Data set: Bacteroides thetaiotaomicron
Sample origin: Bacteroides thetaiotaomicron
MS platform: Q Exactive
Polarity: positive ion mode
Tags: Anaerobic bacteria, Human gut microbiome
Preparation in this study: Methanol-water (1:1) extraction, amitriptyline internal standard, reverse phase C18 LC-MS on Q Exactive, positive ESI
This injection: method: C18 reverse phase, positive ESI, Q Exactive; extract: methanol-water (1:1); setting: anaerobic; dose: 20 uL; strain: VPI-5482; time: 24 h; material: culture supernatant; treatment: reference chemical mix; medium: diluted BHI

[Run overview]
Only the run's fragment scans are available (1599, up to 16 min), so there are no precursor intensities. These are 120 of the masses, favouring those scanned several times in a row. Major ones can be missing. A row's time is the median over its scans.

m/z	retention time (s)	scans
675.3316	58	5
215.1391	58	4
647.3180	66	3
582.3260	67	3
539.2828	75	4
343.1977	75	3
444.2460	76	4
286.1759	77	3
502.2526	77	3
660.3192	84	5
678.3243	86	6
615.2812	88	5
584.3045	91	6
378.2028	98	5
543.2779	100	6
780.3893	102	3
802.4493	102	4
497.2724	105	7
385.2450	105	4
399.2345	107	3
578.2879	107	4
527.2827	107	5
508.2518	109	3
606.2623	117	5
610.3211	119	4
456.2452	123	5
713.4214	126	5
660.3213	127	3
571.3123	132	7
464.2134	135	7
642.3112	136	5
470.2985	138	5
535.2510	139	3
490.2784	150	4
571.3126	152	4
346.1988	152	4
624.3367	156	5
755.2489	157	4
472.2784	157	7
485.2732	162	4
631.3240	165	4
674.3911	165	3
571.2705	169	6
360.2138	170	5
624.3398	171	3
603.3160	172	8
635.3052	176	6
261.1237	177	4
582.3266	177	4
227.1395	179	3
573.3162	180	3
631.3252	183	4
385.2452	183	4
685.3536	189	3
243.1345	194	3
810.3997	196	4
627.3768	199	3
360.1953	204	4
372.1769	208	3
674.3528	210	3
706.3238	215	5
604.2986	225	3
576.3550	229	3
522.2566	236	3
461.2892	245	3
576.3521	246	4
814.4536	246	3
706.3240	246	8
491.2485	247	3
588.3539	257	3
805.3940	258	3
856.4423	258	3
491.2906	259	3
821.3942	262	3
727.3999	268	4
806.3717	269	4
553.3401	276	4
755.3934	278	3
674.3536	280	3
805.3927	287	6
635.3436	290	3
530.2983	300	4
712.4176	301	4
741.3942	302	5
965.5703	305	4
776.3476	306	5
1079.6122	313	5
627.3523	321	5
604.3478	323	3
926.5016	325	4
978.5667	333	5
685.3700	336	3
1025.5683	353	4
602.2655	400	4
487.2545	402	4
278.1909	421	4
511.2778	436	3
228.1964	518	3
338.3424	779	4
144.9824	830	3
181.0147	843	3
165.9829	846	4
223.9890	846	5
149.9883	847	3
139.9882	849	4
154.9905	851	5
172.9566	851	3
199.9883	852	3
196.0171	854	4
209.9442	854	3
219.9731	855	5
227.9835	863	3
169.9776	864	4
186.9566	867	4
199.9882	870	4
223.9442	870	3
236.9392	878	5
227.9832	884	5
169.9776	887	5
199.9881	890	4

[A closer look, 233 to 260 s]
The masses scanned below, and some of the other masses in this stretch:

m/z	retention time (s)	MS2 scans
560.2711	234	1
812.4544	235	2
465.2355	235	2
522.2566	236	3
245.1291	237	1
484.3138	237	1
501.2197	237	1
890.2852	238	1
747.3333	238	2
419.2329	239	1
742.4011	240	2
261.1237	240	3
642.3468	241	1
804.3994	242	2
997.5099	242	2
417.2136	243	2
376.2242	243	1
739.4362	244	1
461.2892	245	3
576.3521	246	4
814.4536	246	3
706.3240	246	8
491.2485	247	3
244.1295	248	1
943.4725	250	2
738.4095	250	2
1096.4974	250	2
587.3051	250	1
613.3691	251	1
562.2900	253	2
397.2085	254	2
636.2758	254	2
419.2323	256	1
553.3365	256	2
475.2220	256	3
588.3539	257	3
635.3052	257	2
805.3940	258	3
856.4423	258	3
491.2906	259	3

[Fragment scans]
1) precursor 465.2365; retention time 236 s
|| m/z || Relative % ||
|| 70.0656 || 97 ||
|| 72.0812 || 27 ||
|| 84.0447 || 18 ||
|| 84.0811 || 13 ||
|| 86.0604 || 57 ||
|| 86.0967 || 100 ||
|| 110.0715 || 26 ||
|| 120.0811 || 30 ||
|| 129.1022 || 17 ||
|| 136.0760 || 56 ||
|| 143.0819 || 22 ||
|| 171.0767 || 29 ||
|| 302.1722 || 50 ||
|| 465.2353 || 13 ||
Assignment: C22H33N4O7+; most likely C22H32N4O7 as [M+H]+. No structure assigned. Class: Carboxylic acids and derivatives.
Assigned peaks: 465.2353 C22H33N4O7+ precursor | 302.1722 C13H24N3O5+ (loss of C9H9NO2) | 171.0767 C7H11N2O3+ | 143.0819 C6H11N2O2+ | 136.0760 C8H10NO+ | 129.1022 C6H13N2O+ | 120.0811 C8H10N+ | 110.0715 C5H8N3+ | 86.0967 C5H12N+ | 86.0604 C4H8NO+ | 84.0811 C5H10N+ | 84.0447 C4H6NO+ | 72.0812 C4H10N+ | 70.0656 C4H8N+

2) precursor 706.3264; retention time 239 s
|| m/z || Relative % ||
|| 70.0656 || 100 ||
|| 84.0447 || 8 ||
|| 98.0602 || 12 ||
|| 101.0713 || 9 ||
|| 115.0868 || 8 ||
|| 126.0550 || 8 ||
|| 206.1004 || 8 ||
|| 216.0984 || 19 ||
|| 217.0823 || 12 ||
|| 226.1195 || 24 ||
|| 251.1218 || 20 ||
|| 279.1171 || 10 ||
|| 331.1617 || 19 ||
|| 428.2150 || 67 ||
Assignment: C32H48N7O9S+; most likely C32H47N7O9S as [M+H]+. No structure assigned. Class: Polypeptides.
Assigned peaks: 428.2150 C18H30N5O7+ | 331.1617 C13H23N4O6+ | 251.1218 C13H19N2OS+ | 226.1195 C10H16N3O3+ | 217.0823 C8H13N2O5+ | 216.0984 C8H14N3O4+ | 126.0550 C6H8NO2+ | 115.0868 C5H11N2O+ | 101.0713 C4H9N2O+ | 98.0602 C5H8NO+ | 84.0447 C4H6NO+ | 70.0656 C4H8N+
Ranked candidates for C32H47N7O9S [M+H]+: CSCCC(N)C(=O)NC(Cc1ccccc1)C(=O)N1CCCC1C(=O)N1CCCC1C(=O)NC(CCC(N)=O)C(=O)NC(CO)C(=O)O (in silico) 0.18 | not listed 0.82

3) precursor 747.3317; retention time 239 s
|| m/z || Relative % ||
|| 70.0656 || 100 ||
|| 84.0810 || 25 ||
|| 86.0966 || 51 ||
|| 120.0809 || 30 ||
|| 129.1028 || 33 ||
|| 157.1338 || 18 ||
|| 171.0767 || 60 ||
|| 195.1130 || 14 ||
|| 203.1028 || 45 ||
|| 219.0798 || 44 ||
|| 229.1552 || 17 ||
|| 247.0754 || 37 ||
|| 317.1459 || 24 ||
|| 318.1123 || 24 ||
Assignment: Level 4: C29H55N4O16S+.
Assigned peaks: 229.1552 C11H21N2O3+ | 203.1028 C8H15N2O4+ | 195.1130 C10H15N2O2+ | 171.0767 C7H11N2O3+ | 157.1338 C8H17N2O+ | 129.1028 C6H13N2O+ | 120.0809 C8H10N+ | 86.0966 C5H12N+ | 84.0810 C5H10N+ | 70.0656 C4H8N+

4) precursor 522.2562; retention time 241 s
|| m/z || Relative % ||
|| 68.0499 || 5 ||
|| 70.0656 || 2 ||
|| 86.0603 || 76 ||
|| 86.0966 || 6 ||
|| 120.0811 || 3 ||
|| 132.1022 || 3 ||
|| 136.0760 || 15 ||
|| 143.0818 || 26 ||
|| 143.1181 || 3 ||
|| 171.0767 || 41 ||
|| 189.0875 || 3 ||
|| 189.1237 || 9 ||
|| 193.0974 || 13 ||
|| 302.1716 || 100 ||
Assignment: C24H36N5O8+; most likely C24H35N5O8 as [M+H]+. No structure assigned. Class: Carboxylic acids and derivatives.
Assigned peaks: 302.1716 C13H24N3O5+ | 193.0974 C10H13N2O2+ | 189.1237 C8H17N2O3+ | 171.0767 C7H11N2O3+ | 143.0818 C6H11N2O2+ | 136.0760 C8H10NO+ | 86.0966 C5H12N+ | 86.0603 C4H8NO+ | 68.0499 C4H6N+
Ranked candidates for C24H35N5O8 [M+H]+: CC(C)CC(NC(=O)CNC(=O)C1CC(O)CN1C(=O)C(Cc1ccc(O)cc1)NC(=O)CN)C(=O)O (in silico) 0.06 | CCC(C)C(NC(=O)CNC(=O)C1CC(O)CN1C(=O)C(Cc1ccc(O)cc1)NC(=O)CN)C(=O)O (in silico) 0.04 | not listed 0.90

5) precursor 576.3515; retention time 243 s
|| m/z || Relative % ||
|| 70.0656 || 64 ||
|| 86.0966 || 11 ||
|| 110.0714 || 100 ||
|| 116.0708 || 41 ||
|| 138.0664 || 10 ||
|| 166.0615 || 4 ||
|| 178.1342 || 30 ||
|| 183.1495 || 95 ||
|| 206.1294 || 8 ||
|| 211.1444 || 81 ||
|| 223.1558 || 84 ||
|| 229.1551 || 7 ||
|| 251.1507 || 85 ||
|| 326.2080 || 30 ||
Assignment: C28H46N7O6+; most likely C28H45N7O6 as [M+H]+. No structure assigned. Class: Polypeptides.
Assigned peaks: 251.1507 C12H19N4O2+ | 229.1551 C11H21N2O3+ | 223.1558 C11H19N4O+ | 211.1444 C11H19N2O2+ | 206.1294 C11H16N3O+ | 183.1495 C10H19N2O+ | 178.1342 C10H16N3+ | 166.0615 C7H8N3O2+ | 138.0664 C6H8N3O+ | 116.0708 C5H10NO2+ | 110.0714 C5H8N3+ | 86.0966 C5H12N+ | 70.0656 C4H8N+

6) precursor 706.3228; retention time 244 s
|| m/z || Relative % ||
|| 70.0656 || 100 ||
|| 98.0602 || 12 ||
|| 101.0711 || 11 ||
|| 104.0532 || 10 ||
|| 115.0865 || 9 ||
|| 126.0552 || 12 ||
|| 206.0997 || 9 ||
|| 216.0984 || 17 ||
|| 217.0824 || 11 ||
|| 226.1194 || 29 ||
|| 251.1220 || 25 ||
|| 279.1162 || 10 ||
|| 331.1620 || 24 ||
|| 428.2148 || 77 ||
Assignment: C32H48N7O9S+; most likely C32H47N7O9S as [M+H]+. No structure assigned. Class: Polypeptides.
Assigned peaks: 428.2148 C18H30N5O7+ | 331.1620 C13H23N4O6+ | 251.1220 C13H19N2OS+ | 226.1194 C10H16N3O3+ | 217.0824 C8H13N2O5+ | 216.0984 C8H14N3O4+ | 126.0552 C6H8NO2+ | 115.0865 C5H11N2O+ | 104.0532 C4H10NS+ | 101.0711 C4H9N2O+ | 98.0602 C5H8NO+ | 70.0656 C4H8N+
Ranked candidates for C32H47N7O9S [M+H]+: CSCCC(N)C(=O)NC(Cc1ccccc1)C(=O)N1CCCC1C(=O)N1CCCC1C(=O)NC(CCC(N)=O)C(=O)NC(CO)C(=O)O (in silico) 0.18 | not listed 0.82

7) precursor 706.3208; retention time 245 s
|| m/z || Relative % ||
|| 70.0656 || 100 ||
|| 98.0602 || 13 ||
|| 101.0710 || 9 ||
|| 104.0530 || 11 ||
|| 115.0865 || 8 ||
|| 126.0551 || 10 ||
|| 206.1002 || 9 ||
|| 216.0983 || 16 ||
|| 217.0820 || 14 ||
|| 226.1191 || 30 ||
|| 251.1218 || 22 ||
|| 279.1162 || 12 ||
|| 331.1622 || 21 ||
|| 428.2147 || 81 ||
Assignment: C32H48N7O9S+; most likely C32H47N7O9S as [M+H]+. No structure assigned. Class: Polypeptides.
Assigned peaks: 428.2147 C18H30N5O7+ | 331.1622 C13H23N4O6+ | 251.1218 C13H19N2OS+ | 226.1191 C10H16N3O3+ | 217.0820 C8H13N2O5+ | 216.0983 C8H14N3O4+ | 126.0551 C6H8NO2+ | 115.0865 C5H11N2O+ | 104.0530 C4H10NS+ | 101.0710 C4H9N2O+ | 98.0602 C5H8NO+ | 70.0656 C4H8N+
Ranked candidates for C32H47N7O9S [M+H]+: CSCCC(N)C(=O)NC(Cc1ccccc1)C(=O)N1CCCC1C(=O)N1CCCC1C(=O)NC(CCC(N)=O)C(=O)NC(CO)C(=O)O (in silico) 0.18 | not listed 0.82

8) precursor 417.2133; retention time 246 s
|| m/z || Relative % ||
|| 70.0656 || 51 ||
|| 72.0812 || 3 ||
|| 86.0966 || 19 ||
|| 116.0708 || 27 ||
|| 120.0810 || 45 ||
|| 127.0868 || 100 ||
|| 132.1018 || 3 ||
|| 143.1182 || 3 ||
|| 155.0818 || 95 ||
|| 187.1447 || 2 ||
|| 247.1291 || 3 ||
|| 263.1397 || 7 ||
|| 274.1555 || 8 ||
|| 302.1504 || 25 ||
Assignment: C21H29N4O5+; most likely C21H28N4O5 as [M+H]+. No structure assigned. Class: Polypeptides.
Assigned peaks: 302.1504 C16H20N3O3+ (loss of C5H9NO2) | 274.1555 C15H20N3O2+ (loss of C6H9NO3) | 263.1397 C14H19N2O3+ (loss of C7H10N2O2) | 155.0818 C7H11N2O2+ | 127.0868 C6H11N2O+ | 120.0810 C8H10N+ | 116.0708 C5H10NO2+ | 86.0966 C5H12N+ | 70.0656 C4H8N+
Ranked candidates for C21H28N4O5 [M+H]+: NCC(=O)N1CCCC1C(=O)NC(Cc1ccccc1)C(=O)N1CCCC1C(=O)O (in silico) 0.21 | not listed 0.79

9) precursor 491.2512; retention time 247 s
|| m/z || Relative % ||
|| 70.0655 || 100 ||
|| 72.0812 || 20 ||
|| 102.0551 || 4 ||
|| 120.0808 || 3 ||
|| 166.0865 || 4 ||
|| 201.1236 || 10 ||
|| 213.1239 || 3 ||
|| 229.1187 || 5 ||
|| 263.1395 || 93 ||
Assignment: Ion formula C24H35N4O7+; adduct and structure open. Class: Carboxylic acids and derivatives.
Assigned peaks: 263.1395 C14H19N2O3+ | 229.1187 C10H17N2O4+ | 201.1236 C9H17N2O3+ | 166.0865 C9H12NO2+ | 102.0551 C4H8NO2+ | 72.0812 C4H10N+ | 70.0655 C4H8N+

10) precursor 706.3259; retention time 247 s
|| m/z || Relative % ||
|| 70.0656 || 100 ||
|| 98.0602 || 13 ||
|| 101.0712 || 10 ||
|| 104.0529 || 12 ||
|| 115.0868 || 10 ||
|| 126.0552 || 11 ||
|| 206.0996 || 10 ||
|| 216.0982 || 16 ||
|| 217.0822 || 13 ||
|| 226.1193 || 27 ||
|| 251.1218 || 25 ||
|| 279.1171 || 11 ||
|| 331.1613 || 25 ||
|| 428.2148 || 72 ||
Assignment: C32H48N7O9S+; most likely C32H47N7O9S as [M+H]+. No structure assigned. Class: Polypeptides.
Assigned peaks: 428.2148 C18H30N5O7+ | 331.1613 C13H23N4O6+ | 251.1218 C13H19N2OS+ | 226.1193 C10H16N3O3+ | 217.0822 C8H13N2O5+ | 216.0982 C8H14N3O4+ | 126.0552 C6H8NO2+ | 115.0868 C5H11N2O+ | 104.0529 C4H10NS+ | 101.0712 C4H9N2O+ | 98.0602 C5H8NO+ | 70.0656 C4H8N+
Ranked candidates for C32H47N7O9S [M+H]+: CSCCC(N)C(=O)NC(Cc1ccccc1)C(=O)N1CCCC1C(=O)N1CCCC1C(=O)NC(CCC(N)=O)C(=O)NC(CO)C(=O)O (in silico) 0.18 | not listed 0.82

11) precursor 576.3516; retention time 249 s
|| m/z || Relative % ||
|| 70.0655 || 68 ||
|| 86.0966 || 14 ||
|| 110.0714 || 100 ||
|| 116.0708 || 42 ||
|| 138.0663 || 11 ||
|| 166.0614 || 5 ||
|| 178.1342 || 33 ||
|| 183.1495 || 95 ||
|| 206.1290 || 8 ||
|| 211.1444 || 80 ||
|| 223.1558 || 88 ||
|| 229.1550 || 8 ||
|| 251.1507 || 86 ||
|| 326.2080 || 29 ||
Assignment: C28H46N7O6+; most likely C28H45N7O6 as [M+H]+. No structure assigned. Class: Polypeptides.
Assigned peaks: 251.1507 C12H19N4O2+ | 229.1550 C11H21N2O3+ | 223.1558 C11H19N4O+ | 211.1444 C11H19N2O2+ | 206.1290 C11H16N3O+ | 183.1495 C10H19N2O+ | 178.1342 C10H16N3+ | 166.0614 C7H8N3O2+ | 138.0663 C6H8N3O+ | 116.0708 C5H10NO2+ | 110.0714 C5H8N3+ | 86.0966 C5H12N+ | 70.0655 C4H8N+

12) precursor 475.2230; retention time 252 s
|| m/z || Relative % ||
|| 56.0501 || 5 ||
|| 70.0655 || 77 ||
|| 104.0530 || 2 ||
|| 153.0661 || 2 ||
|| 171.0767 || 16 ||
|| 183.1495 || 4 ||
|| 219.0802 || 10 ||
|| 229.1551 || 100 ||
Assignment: Ion formula C20H35N4O7S+; adduct and structure open.
Assigned peaks: 229.1551 C11H21N2O3+ | 183.1495 C10H19N2O+ | 171.0767 C7H11N2O3+ | 70.0655 C4H8N+ | 56.0501 C3H6N+

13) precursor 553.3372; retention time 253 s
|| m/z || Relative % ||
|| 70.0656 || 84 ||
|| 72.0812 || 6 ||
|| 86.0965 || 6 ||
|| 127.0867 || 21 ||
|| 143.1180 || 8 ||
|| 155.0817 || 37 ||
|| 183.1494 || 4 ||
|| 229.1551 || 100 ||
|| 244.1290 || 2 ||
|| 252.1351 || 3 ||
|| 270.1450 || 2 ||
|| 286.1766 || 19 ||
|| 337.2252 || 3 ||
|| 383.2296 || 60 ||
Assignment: C26H45N6O7+; most likely C26H44N6O7 as [M+H]+. No structure assigned.
Assigned peaks: 383.2296 C18H31N4O5+ (loss of C8H14N2O2) | 286.1766 C13H24N3O4+ | 229.1551 C11H21N2O3+ | 183.1494 C10H19N2O+ | 155.0817 C7H11N2O2+ | 143.1180 C7H15N2O+ | 127.0867 C6H11N2O+ | 86.0965 C5H12N+ | 72.0812 C4H10N+ | 70.0656 C4H8N+

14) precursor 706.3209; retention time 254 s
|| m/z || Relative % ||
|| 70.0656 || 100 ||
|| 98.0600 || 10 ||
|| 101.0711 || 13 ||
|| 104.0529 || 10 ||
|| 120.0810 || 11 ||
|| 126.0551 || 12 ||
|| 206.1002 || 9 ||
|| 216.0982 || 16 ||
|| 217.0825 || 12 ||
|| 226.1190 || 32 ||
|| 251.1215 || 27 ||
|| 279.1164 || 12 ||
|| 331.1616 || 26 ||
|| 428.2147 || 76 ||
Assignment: C32H48N7O9S+; most likely C32H47N7O9S as [M+H]+. No structure assigned. Class: Polypeptides.
Assigned peaks: 428.2147 C18H30N5O7+ | 331.1616 C13H23N4O6+ | 251.1215 C13H19N2OS+ | 226.1190 C10H16N3O3+ | 216.0982 C8H14N3O4+ | 126.0551 C6H8NO2+ | 120.0810 C8H10N+ | 104.0529 C4H10NS+ | 101.0711 C4H9N2O+ | 98.0600 C5H8NO+ | 70.0656 C4H8N+
Ranked candidates for C32H47N7O9S [M+H]+: CSCCC(N)C(=O)NC(Cc1ccccc1)C(=O)N1CCCC1C(=O)N1CCCC1C(=O)NC(CCC(N)=O)C(=O)NC(CO)C(=O)O (in silico) 0.18 | not listed 0.82

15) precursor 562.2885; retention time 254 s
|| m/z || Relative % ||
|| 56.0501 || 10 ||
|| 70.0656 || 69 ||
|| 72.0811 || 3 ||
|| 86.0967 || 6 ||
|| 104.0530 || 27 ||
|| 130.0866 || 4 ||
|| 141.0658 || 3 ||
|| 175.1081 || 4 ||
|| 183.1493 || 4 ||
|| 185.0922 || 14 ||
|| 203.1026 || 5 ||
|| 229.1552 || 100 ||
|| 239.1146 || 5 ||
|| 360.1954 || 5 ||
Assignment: C24H44N5O8S+; most likely C24H43N5O8S as [M+H]+. No structure assigned.
Assigned peaks: 360.1954 C16H30N3O4S+ | 239.1146 C10H15N4O3+ | 229.1552 C11H21N2O3+ | 203.1026 C8H15N2O4+ | 185.0922 C8H13N2O3+ | 104.0530 C4H10NS+ | 86.0967 C5H12N+ | 70.0656 C4H8N+ | 56.0501 C3H6N+
Ranked candidates for C24H43N5O8S [M+H]+: CSCCC(NC(=O)C(NC(=O)C(N)C(C)O)C(C)O)C(=O)N1CCCC1C(=O)NC(CC(C)C)C(=O)O (in silico) 0.07 | CCC(C)C(NC(=O)C1CCCN1C(=O)C(CCSC)NC(=O)C(NC(=O)C(N)C(C)O)C(C)O)C(=O)O (in silico) 0.05 | not listed 0.88

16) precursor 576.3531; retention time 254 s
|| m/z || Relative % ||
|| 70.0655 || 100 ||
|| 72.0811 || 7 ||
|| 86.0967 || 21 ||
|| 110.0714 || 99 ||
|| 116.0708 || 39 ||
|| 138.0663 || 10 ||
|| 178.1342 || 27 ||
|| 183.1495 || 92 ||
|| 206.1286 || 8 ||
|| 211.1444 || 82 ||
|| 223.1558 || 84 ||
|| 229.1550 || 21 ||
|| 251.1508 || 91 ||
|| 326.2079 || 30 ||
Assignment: C28H46N7O6+; most likely C28H45N7O6 as [M+H]+. No structure assigned. Class: Polypeptides.
Assigned peaks: 251.1508 C12H19N4O2+ | 229.1550 C11H21N2O3+ | 223.1558 C11H19N4O+ | 211.1444 C11H19N2O2+ | 206.1286 C11H16N3O+ | 183.1495 C10H19N2O+ | 178.1342 C10H16N3+ | 138.0663 C6H8N3O+ | 116.0708 C5H10NO2+ | 110.0714 C5H8N3+ | 86.0967 C5H12N+ | 72.0811 C4H10N+ | 70.0655 C4H8N+

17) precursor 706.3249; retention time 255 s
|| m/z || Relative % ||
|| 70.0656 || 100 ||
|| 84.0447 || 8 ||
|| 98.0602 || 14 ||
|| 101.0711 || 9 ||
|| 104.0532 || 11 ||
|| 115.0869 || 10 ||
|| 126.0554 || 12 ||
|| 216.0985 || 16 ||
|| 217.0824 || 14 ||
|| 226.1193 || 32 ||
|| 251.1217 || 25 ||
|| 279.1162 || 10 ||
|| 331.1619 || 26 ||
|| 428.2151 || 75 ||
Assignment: C32H48N7O9S+; most likely C32H47N7O9S as [M+H]+. No structure assigned. Class: Polypeptides.
Assigned peaks: 428.2151 C18H30N5O7+ | 331.1619 C13H23N4O6+ | 251.1217 C13H19N2OS+ | 226.1193 C10H16N3O3+ | 217.0824 C8H13N2O5+ | 126.0554 C6H8NO2+ | 115.0869 C5H11N2O+ | 104.0532 C4H10NS+ | 101.0711 C4H9N2O+ | 98.0602 C5H8NO+ | 84.0447 C4H6NO+ | 70.0656 C4H8N+
Ranked candidates for C32H47N7O9S [M+H]+: CSCCC(N)C(=O)NC(Cc1ccccc1)C(=O)N1CCCC1C(=O)N1CCCC1C(=O)NC(CCC(N)=O)C(=O)NC(CO)C(=O)O (in silico) 0.18 | not listed 0.82

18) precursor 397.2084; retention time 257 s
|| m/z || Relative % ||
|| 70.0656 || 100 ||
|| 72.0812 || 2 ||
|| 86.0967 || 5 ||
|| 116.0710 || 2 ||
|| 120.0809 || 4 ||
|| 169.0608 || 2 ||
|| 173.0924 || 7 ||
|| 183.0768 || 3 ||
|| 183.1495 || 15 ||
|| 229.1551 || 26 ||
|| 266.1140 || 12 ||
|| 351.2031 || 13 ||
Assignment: C18H29N4O6+; most likely C18H28N4O6 as [M+H]+. No structure assigned. Class: Polypeptides.
Assigned peaks: 351.2031 C17H27N4O4+ (loss of CH2O2) | 266.1140 C12H16N3O4+ (loss of C6H13NO2) | 229.1551 C11H21N2O3+ (loss of C7H8N2O3) | 183.1495 C10H19N2O+ | 173.0924 C7H13N2O3+ | 86.0967 C5H12N+ | 70.0656 C4H8N+
Ranked candidates for C18H28N4O6 [M+H]+: CCC(C)C(NC(=O)C1CCCN1C(=O)CNC(=O)C1CCC(=O)N1)C(=O)O (in silico) 0.11 | CC(C)CC(NC(=O)C1CCCN1C(=O)CNC(=O)C1CCC(=O)N1)C(=O)O (in silico) 0.03 | not listed 0.86

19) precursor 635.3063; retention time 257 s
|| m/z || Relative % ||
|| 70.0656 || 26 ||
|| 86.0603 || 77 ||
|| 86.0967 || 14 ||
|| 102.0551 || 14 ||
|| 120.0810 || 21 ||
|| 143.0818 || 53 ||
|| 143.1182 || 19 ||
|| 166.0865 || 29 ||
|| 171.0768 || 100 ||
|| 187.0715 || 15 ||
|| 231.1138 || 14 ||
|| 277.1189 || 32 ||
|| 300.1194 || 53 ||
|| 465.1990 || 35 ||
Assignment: C29H43N6O10+; most likely C29H42N6O10 as [M+H]+. No structure assigned. Class: Carboxylic acids and derivatives.
Assigned peaks: 465.1990 C21H29N4O8+ (loss of C8H14N2O2) | 300.1194 C12H18N3O6+ | 231.1138 C13H15N2O2+ | 187.0715 C7H11N2O4+ | 171.0768 C7H11N2O3+ | 166.0865 C9H12NO2+ | 143.1182 C7H15N2O+ | 143.0818 C6H11N2O2+ | 120.0810 C8H10N+ | 102.0551 C4H8NO2+ | 86.0967 C5H12N+ | 86.0603 C4H8NO+ | 70.0656 C4H8N+
Ranked candidates for C29H42N6O10 [M+H]+: CCC(C)C(NC(=O)CN)C(=O)N1CC(O)CC1C(=O)NCC(=O)NC(CCC(=O)O)C(=O)NC(Cc1ccccc1)C(=O)O (in silico) 0.13 | CC(C)CC(NC(=O)CN)C(=O)N1CC(O)CC1C(=O)NCC(=O)NC(CCC(=O)O)C(=O)NC(Cc1ccccc1)C(=O)O (in silico) 0.06 | not listed 0.81

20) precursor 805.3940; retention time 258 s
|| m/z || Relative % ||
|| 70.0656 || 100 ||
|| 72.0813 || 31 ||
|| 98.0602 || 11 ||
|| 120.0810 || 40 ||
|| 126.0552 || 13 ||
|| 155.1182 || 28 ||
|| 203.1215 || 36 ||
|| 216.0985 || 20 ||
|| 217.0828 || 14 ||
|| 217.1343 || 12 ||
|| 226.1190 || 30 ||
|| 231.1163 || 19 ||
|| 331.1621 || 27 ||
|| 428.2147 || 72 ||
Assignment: C37H57N8O10S+; most likely C37H56N8O10S as [M+H]+. No structure assigned. Class: Polypeptides.
Assigned peaks: 226.1190 C10H16N3O3+ | 217.1343 C13H17N2O+ | 203.1215 C9H19N2OS+ | 155.1182 C8H15N2O+ | 126.0552 C6H8NO2+ | 120.0810 C8H10N+ | 98.0602 C5H8NO+ | 72.0813 C4H10N+ | 70.0656 C4H8N+
Ranked candidates for C37H56N8O10S [M+H]+: CSCCC(NC(=O)C(N)C(C)C)C(=O)NC(Cc1ccccc1)C(=O)N1CCCC1C(=O)N1CCCC1C(=O)NC(CCC(N)=O)C(=O)NC(CO)C(=O)O (in silico) 0.19 | not listed 0.81

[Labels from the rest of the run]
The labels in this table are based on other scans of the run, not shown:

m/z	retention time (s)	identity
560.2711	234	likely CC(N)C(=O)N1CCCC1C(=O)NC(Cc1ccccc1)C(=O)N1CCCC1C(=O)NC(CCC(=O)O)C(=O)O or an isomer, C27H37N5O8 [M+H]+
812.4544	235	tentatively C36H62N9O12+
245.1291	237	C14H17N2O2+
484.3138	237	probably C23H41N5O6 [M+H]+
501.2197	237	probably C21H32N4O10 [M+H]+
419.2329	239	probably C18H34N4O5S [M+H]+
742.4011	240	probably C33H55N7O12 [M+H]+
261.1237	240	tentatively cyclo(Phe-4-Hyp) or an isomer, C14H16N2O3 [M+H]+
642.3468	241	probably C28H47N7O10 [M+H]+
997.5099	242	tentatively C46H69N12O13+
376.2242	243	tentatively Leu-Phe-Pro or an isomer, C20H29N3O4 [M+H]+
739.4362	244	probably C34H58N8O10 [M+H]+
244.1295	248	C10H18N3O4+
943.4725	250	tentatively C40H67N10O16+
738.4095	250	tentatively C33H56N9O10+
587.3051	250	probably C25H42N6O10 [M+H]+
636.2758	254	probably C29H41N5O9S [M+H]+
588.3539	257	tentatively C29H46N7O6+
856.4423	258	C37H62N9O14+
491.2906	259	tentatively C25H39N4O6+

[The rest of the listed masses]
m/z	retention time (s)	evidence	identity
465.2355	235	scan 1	probably C22H32N4O7 [M+H]+
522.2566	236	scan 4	probably C24H35N5O8 [M+H]+
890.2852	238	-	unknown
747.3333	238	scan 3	C29H55N4O16S+
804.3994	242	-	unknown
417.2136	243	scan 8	probably C21H28N4O5 [M+H]+
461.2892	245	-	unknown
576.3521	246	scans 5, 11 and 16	probably C28H45N7O6 [M+H]+
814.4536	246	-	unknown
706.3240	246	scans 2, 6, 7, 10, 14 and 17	probably C32H47N7O9S [M+H]+
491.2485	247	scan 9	C24H35N4O7+
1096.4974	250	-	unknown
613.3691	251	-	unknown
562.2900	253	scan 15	probably C24H43N5O8S [M+H]+
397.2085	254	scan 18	probably C18H28N4O6 [M+H]+
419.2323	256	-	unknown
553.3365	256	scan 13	probably C26H44N6O7 [M+H]+
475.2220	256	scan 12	C20H35N4O7S+
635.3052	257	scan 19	probably C29H42N6O10 [M+H]+
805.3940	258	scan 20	probably C37H56N8O10S [M+H]+